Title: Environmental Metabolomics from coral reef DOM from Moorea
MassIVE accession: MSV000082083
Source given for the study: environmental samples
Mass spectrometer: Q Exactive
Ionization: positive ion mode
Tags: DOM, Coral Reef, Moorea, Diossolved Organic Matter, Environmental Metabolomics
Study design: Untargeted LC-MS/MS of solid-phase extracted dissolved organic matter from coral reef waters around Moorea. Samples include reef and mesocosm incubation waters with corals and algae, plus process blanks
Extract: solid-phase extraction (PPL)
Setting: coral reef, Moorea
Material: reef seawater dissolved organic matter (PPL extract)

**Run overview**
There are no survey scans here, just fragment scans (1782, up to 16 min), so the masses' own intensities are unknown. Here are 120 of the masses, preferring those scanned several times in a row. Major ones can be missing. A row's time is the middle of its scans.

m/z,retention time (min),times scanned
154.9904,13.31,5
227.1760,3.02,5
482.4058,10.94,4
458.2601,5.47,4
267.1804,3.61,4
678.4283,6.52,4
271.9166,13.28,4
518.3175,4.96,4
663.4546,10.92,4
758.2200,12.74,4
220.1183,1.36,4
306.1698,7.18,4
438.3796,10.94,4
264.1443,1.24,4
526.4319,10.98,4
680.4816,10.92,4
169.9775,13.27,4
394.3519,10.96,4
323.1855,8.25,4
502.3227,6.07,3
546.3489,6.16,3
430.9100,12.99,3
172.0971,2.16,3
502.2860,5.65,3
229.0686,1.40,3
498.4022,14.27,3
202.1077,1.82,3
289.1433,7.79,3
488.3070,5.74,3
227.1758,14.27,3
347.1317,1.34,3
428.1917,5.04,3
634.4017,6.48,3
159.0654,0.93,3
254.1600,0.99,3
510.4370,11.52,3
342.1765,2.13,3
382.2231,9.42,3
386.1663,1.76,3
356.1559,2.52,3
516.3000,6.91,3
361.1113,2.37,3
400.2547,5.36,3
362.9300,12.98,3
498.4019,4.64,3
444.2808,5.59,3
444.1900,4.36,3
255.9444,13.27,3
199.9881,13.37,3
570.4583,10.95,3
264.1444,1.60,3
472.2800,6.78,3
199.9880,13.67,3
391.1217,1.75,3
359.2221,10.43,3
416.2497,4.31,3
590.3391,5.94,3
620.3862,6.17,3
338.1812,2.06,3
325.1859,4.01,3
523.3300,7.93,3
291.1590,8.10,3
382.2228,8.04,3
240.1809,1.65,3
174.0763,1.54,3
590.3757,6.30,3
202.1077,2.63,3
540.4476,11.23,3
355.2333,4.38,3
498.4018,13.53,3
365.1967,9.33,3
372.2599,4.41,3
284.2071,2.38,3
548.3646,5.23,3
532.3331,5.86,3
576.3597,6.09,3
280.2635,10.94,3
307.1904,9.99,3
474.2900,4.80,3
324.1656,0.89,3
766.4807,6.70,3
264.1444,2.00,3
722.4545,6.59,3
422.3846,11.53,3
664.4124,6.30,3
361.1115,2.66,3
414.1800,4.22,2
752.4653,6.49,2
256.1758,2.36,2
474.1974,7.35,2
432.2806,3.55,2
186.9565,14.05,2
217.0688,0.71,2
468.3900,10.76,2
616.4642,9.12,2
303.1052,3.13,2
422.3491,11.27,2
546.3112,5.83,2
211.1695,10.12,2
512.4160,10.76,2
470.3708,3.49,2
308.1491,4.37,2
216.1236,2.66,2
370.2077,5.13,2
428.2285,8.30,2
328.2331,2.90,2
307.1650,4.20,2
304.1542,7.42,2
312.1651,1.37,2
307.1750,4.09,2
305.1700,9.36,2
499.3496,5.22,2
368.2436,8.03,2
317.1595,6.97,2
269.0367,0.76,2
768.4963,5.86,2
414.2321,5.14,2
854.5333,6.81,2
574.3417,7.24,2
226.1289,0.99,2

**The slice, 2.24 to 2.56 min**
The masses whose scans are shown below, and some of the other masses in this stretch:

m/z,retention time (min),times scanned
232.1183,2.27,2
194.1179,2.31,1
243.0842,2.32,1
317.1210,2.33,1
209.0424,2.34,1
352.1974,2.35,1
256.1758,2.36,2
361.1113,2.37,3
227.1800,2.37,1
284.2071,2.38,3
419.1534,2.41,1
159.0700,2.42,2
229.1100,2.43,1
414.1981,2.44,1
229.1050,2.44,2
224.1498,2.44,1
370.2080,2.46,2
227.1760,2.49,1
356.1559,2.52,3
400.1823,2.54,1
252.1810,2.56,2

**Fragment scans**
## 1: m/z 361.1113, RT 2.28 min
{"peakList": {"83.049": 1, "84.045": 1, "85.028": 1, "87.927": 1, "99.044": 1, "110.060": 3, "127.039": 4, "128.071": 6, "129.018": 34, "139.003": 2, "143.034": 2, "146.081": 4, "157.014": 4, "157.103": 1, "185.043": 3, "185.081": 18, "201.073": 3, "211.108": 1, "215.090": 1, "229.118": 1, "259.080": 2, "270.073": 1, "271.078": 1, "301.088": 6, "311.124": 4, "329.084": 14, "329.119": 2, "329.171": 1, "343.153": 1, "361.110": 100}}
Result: Ion formula probably C13H22NaO10+. This ion alone may not settle the call.
Fragment ions: 83.049: C5H7O+; 99.044: C5H7O2+; 127.039: C6H7O3+; 129.018: C5H5O4+; 143.034: C6H7O4+; 157.014: C6H5O5+; 185.043: C6H10NaO5+ (C7H12O5 lost); 185.081: C9H13O4+ (C4H9NaO6 lost); 201.073: C7H14NaO5+ (C6H8O5 lost); 259.080: C9H16NaO7+ (C4H6O3 lost); 271.078: C10H16NaO7+ (C3H6O3 lost); 329.084: C12H18NaO9+ (CH4O lost); 361.110: C13H22NaO10+ precursor

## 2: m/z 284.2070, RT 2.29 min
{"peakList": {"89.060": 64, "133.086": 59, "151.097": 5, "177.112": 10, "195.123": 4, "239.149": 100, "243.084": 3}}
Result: [M+NH4]+ of C12H26O6; best candidate, uncertain: 3,6,9,12,15-Pentaoxaheptadecan-1-ol, CCOCCOCCOCCOCCOCCO.
Candidates for C12H26O6 [M+NH4]+, with the chance of each: 0.55 3,6,9,12,15-Pentaoxaheptadecan-1-ol, CCOCCOCCOCCOCCOCCO; 0.45 not listed
Fragment ions: 89.060: C4H9O2+; 133.086: C6H13O3+; 151.097: C6H15O4+ (C6H15NO2 lost); 195.123: C8H19O5+ (C4H11NO lost); 239.149: C10H23O6+ (C2H7N lost)

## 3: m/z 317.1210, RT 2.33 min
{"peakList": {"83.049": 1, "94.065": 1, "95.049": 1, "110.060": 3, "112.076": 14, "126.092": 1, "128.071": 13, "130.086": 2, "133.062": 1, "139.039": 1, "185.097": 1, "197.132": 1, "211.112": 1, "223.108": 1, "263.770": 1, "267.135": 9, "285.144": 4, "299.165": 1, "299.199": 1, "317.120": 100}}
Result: By mass alone: 128.071 C6H10NO2+, 126.092 C7H12NO+, 112.076 C6H10NO+, 110.060 C6H8NO+, 95.049 C6H7O+, 94.065 C6H8N+, 83.049 C5H7O+.

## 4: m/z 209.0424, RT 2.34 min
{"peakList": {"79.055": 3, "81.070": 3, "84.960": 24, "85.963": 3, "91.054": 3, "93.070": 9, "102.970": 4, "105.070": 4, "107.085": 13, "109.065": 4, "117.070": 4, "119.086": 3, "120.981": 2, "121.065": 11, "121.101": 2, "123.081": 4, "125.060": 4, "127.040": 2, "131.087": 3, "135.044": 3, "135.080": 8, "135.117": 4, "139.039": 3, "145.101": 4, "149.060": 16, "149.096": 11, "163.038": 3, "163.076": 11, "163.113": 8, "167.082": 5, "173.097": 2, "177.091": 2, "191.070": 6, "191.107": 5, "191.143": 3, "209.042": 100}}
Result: The ion is C8H10NaO5+. This ion alone may not settle the call.

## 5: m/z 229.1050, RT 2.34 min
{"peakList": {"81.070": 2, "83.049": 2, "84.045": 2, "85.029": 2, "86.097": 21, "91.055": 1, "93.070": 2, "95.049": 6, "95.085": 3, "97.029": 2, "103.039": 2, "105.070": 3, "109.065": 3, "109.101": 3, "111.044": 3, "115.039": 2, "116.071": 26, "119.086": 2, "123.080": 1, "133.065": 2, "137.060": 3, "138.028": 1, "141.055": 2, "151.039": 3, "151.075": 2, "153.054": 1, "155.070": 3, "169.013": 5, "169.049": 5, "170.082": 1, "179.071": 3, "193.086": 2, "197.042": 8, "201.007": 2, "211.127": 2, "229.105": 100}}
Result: By mass alone: 155.070 C8H11O3+, 123.080 C8H11O+, 119.086 C9H11+, 115.039 C5H7O3+, 105.070 C8H9+, 103.039 C4H7O3+, 95.085 C7H11+, 93.070 C7H9+, 91.055 C7H7+, 86.097 C5H12N+, 84.045 C4H6NO+.

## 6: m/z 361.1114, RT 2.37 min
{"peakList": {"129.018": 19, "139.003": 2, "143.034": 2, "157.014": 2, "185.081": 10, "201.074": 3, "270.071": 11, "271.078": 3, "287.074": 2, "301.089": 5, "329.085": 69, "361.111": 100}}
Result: Likely formula C13H22O10 ([M+Na]+, ion C13H22NaO10+). Likely class: Organooxygen compounds. This ion alone may not settle the call.
Fragment ions: 129.018: C5H5O4+; 185.081: C9H13O4+ (C4H9NaO6 lost); 201.074: C7H14NaO5+ (C6H8O5 lost); 301.089: C11H18NaO8+ (C2H4O2 lost); 329.085: C12H18NaO9+ (CH4O lost); 361.111: C13H22NaO10+ precursor

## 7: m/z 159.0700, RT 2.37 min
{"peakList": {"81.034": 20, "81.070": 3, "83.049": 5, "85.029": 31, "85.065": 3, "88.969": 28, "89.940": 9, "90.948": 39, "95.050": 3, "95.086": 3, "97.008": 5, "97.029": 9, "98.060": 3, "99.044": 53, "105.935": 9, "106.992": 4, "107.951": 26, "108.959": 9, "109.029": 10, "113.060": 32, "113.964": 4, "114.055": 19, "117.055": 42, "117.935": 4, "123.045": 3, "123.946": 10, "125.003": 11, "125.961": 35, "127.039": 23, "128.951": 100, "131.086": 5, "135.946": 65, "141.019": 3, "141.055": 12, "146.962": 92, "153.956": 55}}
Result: Likely inorganic or metal-containing ion. This scan alone may not settle the call.

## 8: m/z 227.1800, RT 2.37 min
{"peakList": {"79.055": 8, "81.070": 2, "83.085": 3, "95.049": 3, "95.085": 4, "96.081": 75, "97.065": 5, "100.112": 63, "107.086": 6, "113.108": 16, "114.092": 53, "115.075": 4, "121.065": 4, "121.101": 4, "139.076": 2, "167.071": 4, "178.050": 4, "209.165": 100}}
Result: The ion at 114.092 would be the monomer if this is a proton-bound dimer. By mass alone: 107.086 C8H11+, 79.055 C6H7+.

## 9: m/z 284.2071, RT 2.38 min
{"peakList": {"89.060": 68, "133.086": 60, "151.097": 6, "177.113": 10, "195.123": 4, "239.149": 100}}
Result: [M+NH4]+ of C12H26O6; best candidate, uncertain: 3,6,9,12,15-Pentaoxaheptadecan-1-ol, CCOCCOCCOCCOCCOCCO.
Candidates for C12H26O6 [M+NH4]+, with the chance of each: 0.55 3,6,9,12,15-Pentaoxaheptadecan-1-ol, CCOCCOCCOCCOCCOCCO; 0.45 not listed
Fragment ions: 89.060: C4H9O2+; 133.086: C6H13O3+; 151.097: C6H15O4+ (C6H15NO2 lost); 195.123: C8H19O5+ (C4H11NO lost); 239.149: C10H23O6+ (C2H7N lost)

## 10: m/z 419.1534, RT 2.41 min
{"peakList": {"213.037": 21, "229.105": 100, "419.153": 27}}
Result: Likely formula C16H28O11 ([M+Na]+, ion C16H28NaO11+).
Fragment ions: 213.037: C7H10NaO6+; 229.105: C9H18NaO5+ (C7H10O6 lost); 419.153: C16H28NaO11+ precursor

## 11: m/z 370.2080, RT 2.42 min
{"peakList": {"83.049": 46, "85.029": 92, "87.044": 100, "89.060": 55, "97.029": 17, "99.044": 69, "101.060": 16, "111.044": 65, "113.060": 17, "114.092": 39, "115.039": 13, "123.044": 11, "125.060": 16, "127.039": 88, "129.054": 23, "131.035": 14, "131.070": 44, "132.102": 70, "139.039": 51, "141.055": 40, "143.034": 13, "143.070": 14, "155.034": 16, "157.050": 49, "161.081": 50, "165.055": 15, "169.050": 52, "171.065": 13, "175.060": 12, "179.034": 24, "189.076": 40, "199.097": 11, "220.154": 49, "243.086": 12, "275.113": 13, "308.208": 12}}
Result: Ion formula probably C15H32NO9+.
Fragment ions: 83.049: C5H7O+; 85.029: C4H5O2+; 87.044: C4H7O2+; 89.060: C4H9O2+; 97.029: C5H5O2+; 99.044: C5H7O2+; 101.060: C5H9O2+; 111.044: C6H7O2+; 113.060: C6H9O2+; 115.039: C5H7O3+; 123.044: C7H7O2+; 125.060: C7H9O2+; 127.039: C6H7O3+; 129.054: C6H9O3+; 131.070: C6H11O3+; 139.039: C7H7O3+; 141.055: C7H9O3+; 143.034: C6H7O4+; 143.070: C7H11O3+; 155.034: C7H7O4+; 157.050: C7H9O4+; 161.081: C7H13O4+; 165.055: C9H9O3+; 169.050: C8H9O4+; 171.065: C8H11O4+; 175.060: C7H11O5+; 179.034: C9H7O4+; 189.076: C8H13O5+; 199.097: C10H15O4+; 220.154: C10H22NO4+ (C5H10O5 lost); 275.113: C12H19O7+; 308.208: C14H30NO6+ (CH2O3 lost)

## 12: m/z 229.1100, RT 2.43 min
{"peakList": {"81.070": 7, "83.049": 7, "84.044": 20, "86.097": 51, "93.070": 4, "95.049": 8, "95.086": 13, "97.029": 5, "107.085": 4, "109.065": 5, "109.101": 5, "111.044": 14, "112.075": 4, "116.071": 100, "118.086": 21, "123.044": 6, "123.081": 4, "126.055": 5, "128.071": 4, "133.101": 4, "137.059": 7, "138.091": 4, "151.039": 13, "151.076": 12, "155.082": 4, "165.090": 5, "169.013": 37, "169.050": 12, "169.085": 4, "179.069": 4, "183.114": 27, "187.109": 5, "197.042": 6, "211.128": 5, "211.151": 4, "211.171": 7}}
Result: By mass alone: 151.076 C9H11O2+, 109.065 C7H9O+, 95.086 C7H11+, 95.049 C6H7O+, 86.097 C5H12N+, 84.044 C4H6NO+, 83.049 C5H7O+, 81.070 C6H9+.

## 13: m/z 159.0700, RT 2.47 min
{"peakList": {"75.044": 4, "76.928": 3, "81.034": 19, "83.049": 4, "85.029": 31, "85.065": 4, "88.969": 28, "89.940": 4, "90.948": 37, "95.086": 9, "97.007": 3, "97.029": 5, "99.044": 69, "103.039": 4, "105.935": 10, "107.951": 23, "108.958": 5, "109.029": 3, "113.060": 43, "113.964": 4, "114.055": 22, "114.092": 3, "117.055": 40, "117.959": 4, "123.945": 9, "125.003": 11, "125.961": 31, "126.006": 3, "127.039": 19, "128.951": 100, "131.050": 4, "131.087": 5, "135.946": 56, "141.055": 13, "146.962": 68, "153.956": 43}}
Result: Likely inorganic or metal-containing ion. This scan alone may not settle the call.

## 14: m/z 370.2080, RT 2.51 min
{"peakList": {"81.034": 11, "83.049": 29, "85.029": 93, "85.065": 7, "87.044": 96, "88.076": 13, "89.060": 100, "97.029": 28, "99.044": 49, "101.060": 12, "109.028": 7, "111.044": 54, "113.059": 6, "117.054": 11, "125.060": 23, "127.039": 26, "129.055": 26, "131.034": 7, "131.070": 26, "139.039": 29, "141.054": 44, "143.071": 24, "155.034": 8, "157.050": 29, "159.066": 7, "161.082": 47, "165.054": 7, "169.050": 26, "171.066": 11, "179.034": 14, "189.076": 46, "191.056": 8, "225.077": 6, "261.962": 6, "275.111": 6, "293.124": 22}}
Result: Likely formula C15H28O9 ([M+NH4]+, ion C15H32NO9+).
Fragment ions: 81.034: C5H5O+; 83.049: C5H7O+; 85.029: C4H5O2+; 85.065: C5H9O+; 87.044: C4H7O2+; 89.060: C4H9O2+; 97.029: C5H5O2+; 99.044: C5H7O2+; 101.060: C5H9O2+; 109.028: C6H5O2+; 111.044: C6H7O2+; 113.059: C6H9O2+; 117.054: C5H9O3+; 125.060: C7H9O2+; 127.039: C6H7O3+; 129.055: C6H9O3+; 131.034: C5H7O4+; 131.070: C6H11O3+; 139.039: C7H7O3+; 141.054: C7H9O3+; 143.071: C7H11O3+; 155.034: C7H7O4+; 157.050: C7H9O4+; 159.066: C7H11O4+; 161.082: C7H13O4+; 165.054: C9H9O3+; 169.050: C8H9O4+; 171.066: C8H11O4+; 179.034: C9H7O4+; 189.076: C8H13O5+; 191.056: C7H11O6+; 293.124: C12H21O8+

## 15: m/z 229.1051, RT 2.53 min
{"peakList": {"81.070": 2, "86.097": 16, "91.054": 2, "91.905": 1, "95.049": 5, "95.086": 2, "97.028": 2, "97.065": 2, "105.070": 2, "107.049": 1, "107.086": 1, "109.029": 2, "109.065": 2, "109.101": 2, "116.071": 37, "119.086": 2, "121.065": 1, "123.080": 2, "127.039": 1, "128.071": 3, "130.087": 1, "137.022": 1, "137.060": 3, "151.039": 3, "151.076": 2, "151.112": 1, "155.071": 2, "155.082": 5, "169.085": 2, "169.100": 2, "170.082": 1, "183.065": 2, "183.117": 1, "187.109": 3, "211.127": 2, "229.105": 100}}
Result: By mass alone: 155.082 C7H11N2O2+, 105.070 C8H9+, 95.049 C6H7O+, 86.097 C5H12N+.

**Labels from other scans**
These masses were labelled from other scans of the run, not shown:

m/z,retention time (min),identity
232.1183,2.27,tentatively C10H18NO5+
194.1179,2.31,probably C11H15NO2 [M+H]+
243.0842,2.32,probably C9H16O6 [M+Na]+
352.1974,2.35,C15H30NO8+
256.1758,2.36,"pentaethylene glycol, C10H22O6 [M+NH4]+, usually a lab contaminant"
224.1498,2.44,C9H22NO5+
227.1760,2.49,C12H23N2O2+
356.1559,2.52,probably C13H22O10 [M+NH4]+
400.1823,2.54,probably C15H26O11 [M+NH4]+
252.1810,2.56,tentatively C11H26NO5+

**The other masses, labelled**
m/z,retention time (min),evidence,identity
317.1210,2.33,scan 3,unlabelled
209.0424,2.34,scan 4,probably C8H10NaO5+
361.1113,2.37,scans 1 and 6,probably C13H22O10 [M+Na]+
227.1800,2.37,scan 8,unlabelled
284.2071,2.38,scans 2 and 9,"tentatively 3,6,9,12,15-Pentaoxaheptadecan-1-ol, C12H26O6 [M+NH4]+, usually a lab contaminant"
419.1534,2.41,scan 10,probably C16H28O11 [M+Na]+
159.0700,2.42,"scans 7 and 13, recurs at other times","probably an inorganic or metal-containing ion (perhaps background, or a peak's tail)"
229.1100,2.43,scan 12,unlabelled
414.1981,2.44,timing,probably [M+NH4]+ of the molecule that gives 419.1534 (C16H28O11)
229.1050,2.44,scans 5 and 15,unlabelled
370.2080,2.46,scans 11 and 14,probably C15H28O9 [M+NH4]+

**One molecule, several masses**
- At 2.41 min, 2 masses probably come from one molecule, C16H28O11: 419.1534 [M+Na]+ and 414.1981 [M+NH4]+.